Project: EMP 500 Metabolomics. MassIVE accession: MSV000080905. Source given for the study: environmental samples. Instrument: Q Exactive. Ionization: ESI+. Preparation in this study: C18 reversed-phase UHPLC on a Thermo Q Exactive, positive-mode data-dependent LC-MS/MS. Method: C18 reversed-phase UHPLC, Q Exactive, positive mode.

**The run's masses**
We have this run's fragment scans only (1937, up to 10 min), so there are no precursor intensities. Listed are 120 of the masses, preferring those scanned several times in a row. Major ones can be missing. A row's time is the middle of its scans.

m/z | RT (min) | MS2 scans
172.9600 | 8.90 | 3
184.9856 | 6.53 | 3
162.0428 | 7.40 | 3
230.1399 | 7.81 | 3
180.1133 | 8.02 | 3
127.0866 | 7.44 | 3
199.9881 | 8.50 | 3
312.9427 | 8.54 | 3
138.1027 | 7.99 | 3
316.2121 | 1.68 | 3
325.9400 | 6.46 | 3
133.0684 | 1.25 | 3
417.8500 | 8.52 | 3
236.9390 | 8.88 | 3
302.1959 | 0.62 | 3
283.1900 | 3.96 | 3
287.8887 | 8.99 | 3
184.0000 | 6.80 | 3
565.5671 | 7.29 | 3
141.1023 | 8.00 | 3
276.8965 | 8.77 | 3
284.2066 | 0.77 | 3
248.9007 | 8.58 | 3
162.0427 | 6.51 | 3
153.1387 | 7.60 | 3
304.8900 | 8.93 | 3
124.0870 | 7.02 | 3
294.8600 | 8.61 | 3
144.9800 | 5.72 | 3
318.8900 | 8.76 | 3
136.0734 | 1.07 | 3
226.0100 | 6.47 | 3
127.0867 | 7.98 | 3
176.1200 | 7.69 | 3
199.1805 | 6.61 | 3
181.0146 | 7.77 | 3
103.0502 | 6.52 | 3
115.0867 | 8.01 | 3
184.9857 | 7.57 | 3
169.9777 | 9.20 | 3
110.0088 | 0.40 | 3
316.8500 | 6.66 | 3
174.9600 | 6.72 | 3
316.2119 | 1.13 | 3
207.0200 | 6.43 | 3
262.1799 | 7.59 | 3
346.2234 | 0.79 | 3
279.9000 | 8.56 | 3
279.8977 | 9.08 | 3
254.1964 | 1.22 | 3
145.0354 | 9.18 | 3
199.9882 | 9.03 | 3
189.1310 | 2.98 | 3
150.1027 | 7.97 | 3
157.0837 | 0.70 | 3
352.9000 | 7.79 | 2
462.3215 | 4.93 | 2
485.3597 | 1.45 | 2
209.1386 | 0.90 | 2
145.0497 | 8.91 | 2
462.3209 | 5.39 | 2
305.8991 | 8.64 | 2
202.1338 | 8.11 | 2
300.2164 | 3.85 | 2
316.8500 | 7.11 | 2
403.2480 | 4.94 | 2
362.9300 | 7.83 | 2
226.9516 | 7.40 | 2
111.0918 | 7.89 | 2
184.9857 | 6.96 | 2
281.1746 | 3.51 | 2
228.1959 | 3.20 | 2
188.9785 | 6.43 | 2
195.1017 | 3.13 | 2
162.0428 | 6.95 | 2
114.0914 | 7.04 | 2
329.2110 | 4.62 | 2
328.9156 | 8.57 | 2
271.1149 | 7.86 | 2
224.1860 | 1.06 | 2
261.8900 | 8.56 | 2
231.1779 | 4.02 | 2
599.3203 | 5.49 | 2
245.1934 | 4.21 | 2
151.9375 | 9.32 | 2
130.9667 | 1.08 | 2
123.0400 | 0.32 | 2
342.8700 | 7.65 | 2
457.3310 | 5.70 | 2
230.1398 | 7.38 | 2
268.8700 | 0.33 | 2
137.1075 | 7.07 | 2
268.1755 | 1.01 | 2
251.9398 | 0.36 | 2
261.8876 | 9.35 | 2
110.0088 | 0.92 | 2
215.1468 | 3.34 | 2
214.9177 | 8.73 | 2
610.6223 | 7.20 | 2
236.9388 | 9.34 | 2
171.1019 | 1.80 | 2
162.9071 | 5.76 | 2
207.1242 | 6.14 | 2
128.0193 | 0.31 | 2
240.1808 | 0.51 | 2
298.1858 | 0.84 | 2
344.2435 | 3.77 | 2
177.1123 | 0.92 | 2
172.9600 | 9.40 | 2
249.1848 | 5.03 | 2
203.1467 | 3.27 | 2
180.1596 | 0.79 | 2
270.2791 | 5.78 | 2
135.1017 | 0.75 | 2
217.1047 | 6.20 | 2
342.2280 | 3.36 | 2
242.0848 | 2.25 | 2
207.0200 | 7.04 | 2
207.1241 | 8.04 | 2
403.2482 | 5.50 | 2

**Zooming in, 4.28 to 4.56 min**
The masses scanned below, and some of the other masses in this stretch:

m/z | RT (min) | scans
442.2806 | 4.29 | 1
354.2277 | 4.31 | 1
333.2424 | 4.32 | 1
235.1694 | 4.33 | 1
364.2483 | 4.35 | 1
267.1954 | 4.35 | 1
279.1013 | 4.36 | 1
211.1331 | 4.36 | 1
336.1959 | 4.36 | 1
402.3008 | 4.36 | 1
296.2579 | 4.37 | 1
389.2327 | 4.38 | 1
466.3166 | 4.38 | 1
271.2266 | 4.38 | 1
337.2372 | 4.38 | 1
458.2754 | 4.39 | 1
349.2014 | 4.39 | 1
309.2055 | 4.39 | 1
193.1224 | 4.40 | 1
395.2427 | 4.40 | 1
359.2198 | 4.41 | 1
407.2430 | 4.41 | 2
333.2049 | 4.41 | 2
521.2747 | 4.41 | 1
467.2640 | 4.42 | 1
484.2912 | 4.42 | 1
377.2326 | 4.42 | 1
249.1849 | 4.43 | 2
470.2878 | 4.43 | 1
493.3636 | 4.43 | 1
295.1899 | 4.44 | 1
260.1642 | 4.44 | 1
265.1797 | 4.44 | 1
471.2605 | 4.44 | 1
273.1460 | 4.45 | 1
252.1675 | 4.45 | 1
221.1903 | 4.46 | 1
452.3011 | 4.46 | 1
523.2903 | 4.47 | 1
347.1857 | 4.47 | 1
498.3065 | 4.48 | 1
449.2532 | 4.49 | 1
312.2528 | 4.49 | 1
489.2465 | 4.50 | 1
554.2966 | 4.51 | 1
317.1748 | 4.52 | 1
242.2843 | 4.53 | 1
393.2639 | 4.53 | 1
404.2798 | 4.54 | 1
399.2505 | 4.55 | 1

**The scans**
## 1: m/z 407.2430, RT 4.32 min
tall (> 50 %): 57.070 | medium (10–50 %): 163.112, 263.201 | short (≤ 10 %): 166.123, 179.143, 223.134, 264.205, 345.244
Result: Tentative composition C23H35O6+. (p = 0.69).
Peak assignments: 345.244 C22H33O3+ (CH2O3 lost) | 263.201 C17H27O2+ | 179.143 C12H19O+ | 163.112 C11H15O+ | 57.070 C4H9+

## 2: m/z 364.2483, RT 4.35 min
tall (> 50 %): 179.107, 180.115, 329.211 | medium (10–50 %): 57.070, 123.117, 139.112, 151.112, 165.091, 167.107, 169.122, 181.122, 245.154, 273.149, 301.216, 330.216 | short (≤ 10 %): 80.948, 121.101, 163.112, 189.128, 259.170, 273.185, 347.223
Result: The ion is C21H34NO4+. (p = 1.00).
Peak assignments: 347.223 C21H31O4+ (NH3 lost) | 329.211 C21H29O3+ (H2O + NH3 lost) | 301.216 C20H29O2+ (CH5NO2 lost) | 273.185 C18H25O2+ (C3H9NO2 lost) | 259.170 C17H23O2+ | 245.154 C16H21O2+ | 189.128 C13H17O+ | 181.122 C11H17O2+ | 180.115 C11H16O2+• | 179.107 C11H15O2+ | 169.122 C10H17O2+ | 167.107 C10H15O2+ | 165.091 C10H13O2+ | 163.112 C11H15O+ | 151.112 C10H15O+ | 139.112 C9H15O+ | 123.117 C9H15+ | 121.101 C9H13+ | 57.070 C4H9+

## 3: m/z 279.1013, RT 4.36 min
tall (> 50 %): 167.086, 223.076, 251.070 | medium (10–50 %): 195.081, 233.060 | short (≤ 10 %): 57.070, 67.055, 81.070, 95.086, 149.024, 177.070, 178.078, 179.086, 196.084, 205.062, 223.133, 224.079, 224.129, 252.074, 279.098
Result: Ion C18H15O3+, likely [M+H]+ of C18H14O3; structure open. (p = 0.96).
Structure candidates for C18H14O3 [M+H]+, most likely first: 0.34 2-ethoxy-3-phenylnaphthalene-1,4-dione, CCOC1=C(c2ccccc2)C(=O)c2ccccc2C1=O | 0.12 2-ethoxy-6-phenylnaphthalene-1,4-dione, CCOC1=CC(=O)c2cc(-c3ccccc3)ccc2C1=O | 0.05 2-(4-ethoxyphenyl)naphthalene-1,4-dione, CCOc1ccc(C2=CC(=O)c3ccccc3C2=O)cc1 | 0.03 2-ethoxy-5-phenylnaphthalene-1,4-dione, CCOC1=CC(=O)c2c(cccc2-c2ccccc2)C1=O | 0.46 none of these
Peak assignments: 251.070 C16H11O3+ (C2H4 lost) | 233.060 C16H9O2+ (C2H6O lost) | 223.076 C15H11O2+ (C3H4O lost) | 195.081 C14H11O+ (C4H4O2 lost) | 179.086 C14H11+ | 177.070 C14H9+ | 167.086 C13H11+ | 149.024 C8H5O3+ | 81.070 C6H9+

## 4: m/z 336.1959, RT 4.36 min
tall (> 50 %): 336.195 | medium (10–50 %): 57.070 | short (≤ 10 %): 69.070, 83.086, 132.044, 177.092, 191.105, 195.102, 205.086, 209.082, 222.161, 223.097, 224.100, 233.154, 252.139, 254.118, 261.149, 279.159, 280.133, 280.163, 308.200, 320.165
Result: Tentative composition C22H26NO2+. (p = 0.65).
Peak assignments: 336.195 C22H26NO2+ (precursor) | 320.165 C21H22NO2+ (CH4 lost) | 308.200 C21H26NO+ (CO lost) | 280.133 C18H18NO2+ (C4H8 lost) | 254.118 C16H16NO2+ (C6H10 lost) | 252.139 C17H18NO+ (C5H8O lost) | 233.154 C15H21O2+ | 177.092 C11H13O2+ | 132.044 C8H6NO+ | 83.086 C6H11+ | 69.070 C5H9+ | 57.070 C4H9+

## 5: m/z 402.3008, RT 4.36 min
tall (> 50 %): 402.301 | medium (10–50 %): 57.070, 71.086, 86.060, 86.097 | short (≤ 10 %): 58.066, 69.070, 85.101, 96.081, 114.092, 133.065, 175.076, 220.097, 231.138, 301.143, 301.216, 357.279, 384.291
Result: The ion is C25H40NO3+. (p = 0.99).
Peak assignments: 402.301 C25H40NO3+ (precursor) | 384.291 C25H38NO2+ (H2O lost) | 357.279 C24H37O2+ (CH3NO lost) | 301.216 C20H29O2+ | 175.076 C11H11O2+ | 133.065 C9H9O+ | 114.092 C6H12NO+ | 96.081 C6H10N+ | 86.097 C5H12N+ | 86.060 C4H8NO+ | 85.101 C6H13+ | 71.086 C5H11+ | 69.070 C5H9+ | 58.066 C3H8N+ | 57.070 C4H9+

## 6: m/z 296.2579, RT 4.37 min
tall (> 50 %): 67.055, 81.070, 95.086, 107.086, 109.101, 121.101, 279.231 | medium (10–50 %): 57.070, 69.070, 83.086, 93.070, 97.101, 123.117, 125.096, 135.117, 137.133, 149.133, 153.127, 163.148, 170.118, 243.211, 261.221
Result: The ion is C18H34NO2+. (p = 0.99).
Peak assignments: 279.231 C18H31O2+ (NH3 lost) | 261.221 C18H29O+ (H2O + NH3 lost) | 243.211 C18H27+ (2 H2O + NH3 lost) | 170.118 C9H16NO2+ | 163.148 C12H19+ | 153.127 C10H17O+ | 149.133 C11H17+ | 137.133 C10H17+ | 135.117 C10H15+ | 125.096 C8H13O+ | 123.117 C9H15+ | 121.101 C9H13+ | 109.101 C8H13+ | 107.086 C8H11+ | 97.101 C7H13+ | 95.086 C7H11+ | 93.070 C7H9+ | 83.086 C6H11+ | 81.070 C6H9+ | 69.070 C5H9+ | 67.055 C5H7+ | 57.070 C4H9+

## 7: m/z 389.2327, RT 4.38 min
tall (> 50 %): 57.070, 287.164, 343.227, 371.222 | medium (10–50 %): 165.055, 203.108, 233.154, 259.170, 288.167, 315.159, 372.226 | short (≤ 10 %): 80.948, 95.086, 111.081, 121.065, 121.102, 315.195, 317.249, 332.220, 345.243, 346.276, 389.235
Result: The ion is C23H33O5+. (p = 0.99).
Peak assignments: 389.235 C23H33O5+ (precursor) | 371.222 C23H31O4+ (H2O lost) | 345.243 C22H33O3+ (CO2 lost) | 343.227 C22H31O3+ (CH2O2 lost) | 317.249 C21H33O2+ (C2O3 lost) | 315.195 C20H27O3+ (C3H6O2 lost) | 315.159 C19H23O4+ (C4H10O lost) | 287.164 C18H23O3+ | 259.170 C17H23O2+ | 233.154 C15H21O2+ | 203.108 C13H15O2+ | 165.055 C9H9O3+ | 121.102 C9H13+ | 121.065 C8H9O+ | 111.081 C7H11O+ | 95.086 C7H11+ | 57.070 C4H9+

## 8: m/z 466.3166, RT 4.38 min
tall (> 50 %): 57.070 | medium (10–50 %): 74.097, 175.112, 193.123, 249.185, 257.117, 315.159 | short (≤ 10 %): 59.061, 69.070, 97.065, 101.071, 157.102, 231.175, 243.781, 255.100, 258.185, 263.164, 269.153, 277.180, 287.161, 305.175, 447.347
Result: Ion C26H44NO6+, likely [M+NH4]+ of C26H40O6; structure open. (p = 0.82).
Peak assignments: 249.185 C16H25O2+ | 193.123 C12H17O2+ | 175.112 C12H15O+ | 69.070 C5H9+ | 57.070 C4H9+

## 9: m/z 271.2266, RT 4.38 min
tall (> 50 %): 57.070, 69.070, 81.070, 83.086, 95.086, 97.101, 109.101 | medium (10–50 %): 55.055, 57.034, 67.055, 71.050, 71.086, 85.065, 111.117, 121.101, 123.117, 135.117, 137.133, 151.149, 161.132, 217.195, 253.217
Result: Level 3: related to FA 16:1, with +O (+15.9949 Da). Ion C16H31O3+, neutral C16H30O3. Most simply an extra oxygen (hydroxylated or oxidized form), position undetermined. Treat the relationship as a lead only.
Peak assignments: 253.217 C16H29O2+ (H2O lost) | 151.149 C11H19+ | 137.133 C10H17+ | 135.117 C10H15+ | 123.117 C9H15+ | 121.101 C9H13+ | 111.117 C8H15+ | 109.101 C8H13+ | 97.101 C7H13+ | 95.086 C7H11+ | 85.065 C5H9O+ | 83.086 C6H11+ | 81.070 C6H9+ | 71.086 C5H11+ | 71.050 C4H7O+ | 69.070 C5H9+ | 67.055 C5H7+ | 57.070 C4H9+ | 57.034 C3H5O+ | 55.055 C4H7+

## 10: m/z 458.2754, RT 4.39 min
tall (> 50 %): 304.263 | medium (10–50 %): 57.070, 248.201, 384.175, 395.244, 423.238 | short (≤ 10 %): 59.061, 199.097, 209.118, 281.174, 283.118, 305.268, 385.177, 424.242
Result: Losses from the precursor: H2O + NH3 to 423.238. Tentative formulas, best first: C23H40NO8+, score 0.66. If C23H40NO8+: peaks explained: 423.238 C23H35O7+, 395.244 C22H35O6+, 304.263 C20H34NO+, 248.201 C16H26NO+, 57.070 C4H9+.

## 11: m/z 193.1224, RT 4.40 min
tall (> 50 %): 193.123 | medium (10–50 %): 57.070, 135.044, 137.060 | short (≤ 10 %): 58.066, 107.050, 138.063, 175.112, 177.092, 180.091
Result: The ion is C12H17O2+. May be an in-source fragment. (p = 1.00).
Peak assignments: 193.123 C12H17O2+ (precursor) | 177.092 C11H13O2+ (CH4 lost) | 175.112 C12H15O+ (H2O lost) | 137.060 C8H9O2+ (C4H8 lost) | 135.044 C8H7O2+ (C4H10 lost) | 107.050 C7H7O+ (C5H10O lost) | 57.070 C4H9+

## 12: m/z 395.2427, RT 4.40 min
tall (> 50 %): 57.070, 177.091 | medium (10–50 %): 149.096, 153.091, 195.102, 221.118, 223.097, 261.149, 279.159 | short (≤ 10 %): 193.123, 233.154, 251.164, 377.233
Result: Level 4: C22H35O6+.
Peak assignments: 377.233 C22H33O5+ (H2O lost) | 279.159 C16H23O4+ | 261.149 C16H21O3+ | 251.164 C15H23O3+ | 233.154 C15H21O2+ | 223.097 C12H15O4+ | 221.118 C13H17O3+ | 195.102 C11H15O3+ | 193.123 C12H17O2+ | 177.091 C11H13O2+ | 153.091 C9H13O2+ | 149.096 C10H13O+ | 57.070 C4H9+

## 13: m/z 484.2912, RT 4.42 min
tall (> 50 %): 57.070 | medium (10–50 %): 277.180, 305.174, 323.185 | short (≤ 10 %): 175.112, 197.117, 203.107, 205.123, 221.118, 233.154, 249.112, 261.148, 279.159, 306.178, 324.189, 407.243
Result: Ion C25H42NO8+, likely [M+NH4]+ of C25H38O8; structure open. (p = 0.99).
Peak assignments: 407.243 C23H35O6+ (C2H7NO2 lost) | 323.185 C18H27O5+ | 305.174 C18H25O4+ | 279.159 C16H23O4+ | 277.180 C17H25O3+ | 261.148 C16H21O3+ | 233.154 C15H21O2+ | 221.118 C13H17O3+ | 205.123 C13H17O2+ | 197.117 C11H17O3+ | 175.112 C12H15O+ | 57.070 C4H9+

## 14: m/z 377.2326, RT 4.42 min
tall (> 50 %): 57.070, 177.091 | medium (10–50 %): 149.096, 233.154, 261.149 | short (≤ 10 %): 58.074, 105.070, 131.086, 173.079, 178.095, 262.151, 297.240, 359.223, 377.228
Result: The ion is C22H33O5+. (p = 0.98).
Peak assignments: 359.223 C22H31O4+ (H2O lost) | 261.149 C16H21O3+ | 233.154 C15H21O2+ | 177.091 C11H13O2+ | 149.096 C10H13O+ | 131.086 C10H11+ | 57.070 C4H9+

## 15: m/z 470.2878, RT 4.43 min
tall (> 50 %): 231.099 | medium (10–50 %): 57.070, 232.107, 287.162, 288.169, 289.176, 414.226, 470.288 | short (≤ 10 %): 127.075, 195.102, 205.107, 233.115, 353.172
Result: The ion is C26H41NNaO5+. This ion alone may not settle the call. (p = 0.92).
Peak assignments: 470.288 C26H41NNaO5+ (precursor) | 414.226 C22H33NNaO5+ (C4H8 lost) | 288.169 C16H25NaO3+• | 287.162 C16H24NaO3+ | 233.115 C12H18NaO3+ | 232.107 C12H17NaO3+• | 231.099 C12H16NaO3+ | 205.107 C9H17O5+ | 195.102 C11H15O3+ | 127.075 C7H11O2+ | 57.070 C4H9+

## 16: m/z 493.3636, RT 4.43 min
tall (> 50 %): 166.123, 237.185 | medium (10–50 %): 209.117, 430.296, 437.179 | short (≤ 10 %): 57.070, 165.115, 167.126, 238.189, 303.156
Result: Tentative formulas, best first: C28H49N2O5+, score 0.62. If C28H49N2O5+: assigned ions: 430.296 C26H40NO4+, 237.185 C15H25O2+, 209.117 C12H17O3+, 166.123 C10H16NO+, 57.070 C4H9+.

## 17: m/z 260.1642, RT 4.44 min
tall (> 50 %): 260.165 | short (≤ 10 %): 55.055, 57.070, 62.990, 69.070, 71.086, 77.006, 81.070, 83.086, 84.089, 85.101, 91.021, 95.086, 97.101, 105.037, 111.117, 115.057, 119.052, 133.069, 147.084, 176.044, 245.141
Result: Tentative composition C16H22NO2+. (p = 0.72).
Peak assignments: 260.165 C16H22NO2+ (precursor) | 245.141 C15H19NO2+• | 111.117 C8H15+ | 97.101 C7H13+ | 95.086 C7H11+ | 85.101 C6H13+ | 83.086 C6H11+ | 81.070 C6H9+ | 71.086 C5H11+ | 69.070 C5H9+ | 57.070 C4H9+ | 55.055 C4H7+

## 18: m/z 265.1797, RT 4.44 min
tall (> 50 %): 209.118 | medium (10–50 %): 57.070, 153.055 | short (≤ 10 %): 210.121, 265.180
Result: The ion is C16H25O3+. (p = 1.00). Likely class: Benzene and substituted derivatives.
Peak assignments: 265.180 C16H25O3+ (precursor) | 209.118 C12H17O3+ (C4H8 lost) | 153.055 C8H9O3+ | 57.070 C4H9+

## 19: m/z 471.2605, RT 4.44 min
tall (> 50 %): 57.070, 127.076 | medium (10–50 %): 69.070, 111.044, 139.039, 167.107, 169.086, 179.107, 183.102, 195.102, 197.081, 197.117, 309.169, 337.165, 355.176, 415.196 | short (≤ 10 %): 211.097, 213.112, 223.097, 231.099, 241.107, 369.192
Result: Losses from the precursor: C4H8 to 415.196. Tentative formulas, best first: C24H39O9+, score 0.50. If C24H39O9+: assigned ions: 415.196 C20H31O9+, 369.192 C19H29O7+, 355.176 C18H27O7+, 337.165 C18H25O6+, 309.169 C17H25O5+, 241.107 C12H17O5+, 223.097 C12H15O4+, 213.112 C11H17O4+, 211.097 C11H15O4+, 197.117 C11H17O3+, 197.081 C10H13O4+, 195.102 C11H15O3+, 183.102 C10H15O3+, 179.107 C11H15O2+, 169.086 C9H13O3+, 167.107 C10H15O2+, 139.039 C7H7O3+, 127.076 C7H11O2+, 111.044 C6H7O2+, 69.070 C5H9+, 57.070 C4H9+.

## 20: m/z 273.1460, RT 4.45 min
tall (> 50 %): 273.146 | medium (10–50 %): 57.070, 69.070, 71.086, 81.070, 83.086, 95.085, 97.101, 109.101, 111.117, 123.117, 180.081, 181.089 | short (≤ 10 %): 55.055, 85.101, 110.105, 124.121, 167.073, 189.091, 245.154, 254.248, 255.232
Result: Tentative composition C15H22NaO3+. (p = 0.57).
Peak assignments: 273.146 C15H22NaO3+ (precursor) | 189.091 C12H13O2+ | 123.117 C9H15+ | 111.117 C8H15+ | 109.101 C8H13+ | 97.101 C7H13+ | 95.085 C7H11+ | 85.101 C6H13+ | 83.086 C6H11+ | 81.070 C6H9+ | 71.086 C5H11+ | 69.070 C5H9+ | 57.070 C4H9+ | 55.055 C4H7+

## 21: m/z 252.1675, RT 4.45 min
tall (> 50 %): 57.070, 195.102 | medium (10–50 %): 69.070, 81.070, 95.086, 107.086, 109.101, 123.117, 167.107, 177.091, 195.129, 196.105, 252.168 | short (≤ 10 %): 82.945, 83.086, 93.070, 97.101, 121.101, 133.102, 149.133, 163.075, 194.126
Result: Ion C15H23O3+, likely [M+H]+ of C15H22O3; structure open. What was isolated is the M+1 isotope of that ion. (p = 0.85)

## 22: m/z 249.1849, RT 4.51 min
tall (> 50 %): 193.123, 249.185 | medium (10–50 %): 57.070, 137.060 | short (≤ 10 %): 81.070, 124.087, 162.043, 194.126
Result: Likely 3',5'-Bis(tert-butyl)-4'-hydroxyacetophenone, CC(=O)c1cc(C(C)(C)C)c(O)c(C(C)(C)C)c1 (C16H24O2, [M+H]+). (p = 0.75).
Structure candidates for C16H24O2 [M+H]+, most likely first: 0.75 3',5'-Bis(tert-butyl)-4'-hydroxyacetophenone, CC(=O)c1cc(C(C)(C)C)c(O)c(C(C)(C)C)c1 | 0.03 1-(3,5-ditert-butyl-2-hydroxyphenyl)ethanone, CC(=O)c1cc(C(C)(C)C)cc(C(C)(C)C)c1O | 0.03 7-tert-butyl-2,2,8-trimethyl-3,4-dihydrochromen-6-ol, Cc1c2c(cc(O)c1C(C)(C)C)CCC(C)(C)O2 | 0.19 none of these
Peak assignments: 249.185 C16H25O2+ (precursor) | 193.123 C12H17O2+ (*c1cc(C(C)=O)cc(C(C)(C)C)c1O) | 137.060 C8H9O2+ | 57.070 C4H9+ (*C(C)(C)C)

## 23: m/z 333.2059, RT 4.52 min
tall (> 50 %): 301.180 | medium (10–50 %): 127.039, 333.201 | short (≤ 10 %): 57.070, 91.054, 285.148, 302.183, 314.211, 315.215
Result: Ion C20H29O4+, likely [M+H]+ of C20H28O4; structure open. (p = 0.98).
Peak assignments: 301.180 C19H25O3+ (CH4O lost) | 127.039 C6H7O3+

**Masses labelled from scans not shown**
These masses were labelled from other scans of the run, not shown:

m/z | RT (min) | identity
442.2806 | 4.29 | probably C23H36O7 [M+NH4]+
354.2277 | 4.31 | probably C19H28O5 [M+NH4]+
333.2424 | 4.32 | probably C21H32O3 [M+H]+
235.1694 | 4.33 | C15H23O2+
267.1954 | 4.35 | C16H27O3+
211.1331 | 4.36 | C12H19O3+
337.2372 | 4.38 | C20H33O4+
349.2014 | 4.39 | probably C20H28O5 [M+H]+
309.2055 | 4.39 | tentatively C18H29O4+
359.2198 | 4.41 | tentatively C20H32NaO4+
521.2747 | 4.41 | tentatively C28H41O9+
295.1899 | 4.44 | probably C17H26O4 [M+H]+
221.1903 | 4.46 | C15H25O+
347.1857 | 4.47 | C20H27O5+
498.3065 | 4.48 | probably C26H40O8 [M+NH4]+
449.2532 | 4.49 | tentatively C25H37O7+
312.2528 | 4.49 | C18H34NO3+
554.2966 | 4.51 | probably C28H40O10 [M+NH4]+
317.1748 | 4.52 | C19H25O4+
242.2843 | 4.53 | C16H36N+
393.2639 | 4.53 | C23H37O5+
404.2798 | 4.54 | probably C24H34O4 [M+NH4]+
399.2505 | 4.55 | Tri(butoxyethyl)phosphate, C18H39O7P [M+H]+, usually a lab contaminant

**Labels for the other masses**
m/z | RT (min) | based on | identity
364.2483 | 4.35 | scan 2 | C21H34NO4+
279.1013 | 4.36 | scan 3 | probably C18H14O3 [M+H]+
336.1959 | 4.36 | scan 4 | tentatively C22H26NO2+
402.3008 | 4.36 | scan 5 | C25H40NO3+
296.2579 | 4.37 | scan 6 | C18H34NO2+
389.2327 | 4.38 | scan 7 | C23H33O5+
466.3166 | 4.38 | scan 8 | probably C26H40O6 [M+NH4]+
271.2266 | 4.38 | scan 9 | C16H31O3+
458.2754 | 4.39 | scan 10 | unlabelled
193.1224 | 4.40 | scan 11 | C12H17O2+
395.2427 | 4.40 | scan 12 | C22H35O6+
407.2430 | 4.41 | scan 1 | tentatively C23H35O6+
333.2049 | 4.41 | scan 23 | probably C20H28O4 [M+H]+
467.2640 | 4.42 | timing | probably [M+H]+ of the molecule that gives 484.2912 (C25H38O8)
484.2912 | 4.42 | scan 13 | probably C25H38O8 [M+NH4]+
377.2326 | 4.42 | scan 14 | C22H33O5+
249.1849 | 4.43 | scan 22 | likely 3',5'-Bis(tert-butyl)-4'-hydroxyacetophenone, C16H24O2 [M+H]+, usually a lab contaminant
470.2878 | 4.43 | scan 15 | probably C26H41NNaO5+
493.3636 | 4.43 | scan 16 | unlabelled
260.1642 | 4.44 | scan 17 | tentatively C16H22NO2+
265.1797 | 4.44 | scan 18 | C16H25O3+
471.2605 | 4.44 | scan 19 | unlabelled
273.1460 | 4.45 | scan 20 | tentatively C15H22NaO3+
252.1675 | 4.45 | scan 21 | perhaps an isotope peak of C15H23O3+
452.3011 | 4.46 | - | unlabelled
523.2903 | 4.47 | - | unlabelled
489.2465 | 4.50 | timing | probably [M+Na]+ of the molecule that gives 484.2912 (C25H38O8)

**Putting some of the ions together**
- At 4.42 min, 3 masses probably come from one molecule, C25H38O8: 484.2912 [M+NH4]+, 467.2640 [M+H]+ and 489.2465 [M+Na]+.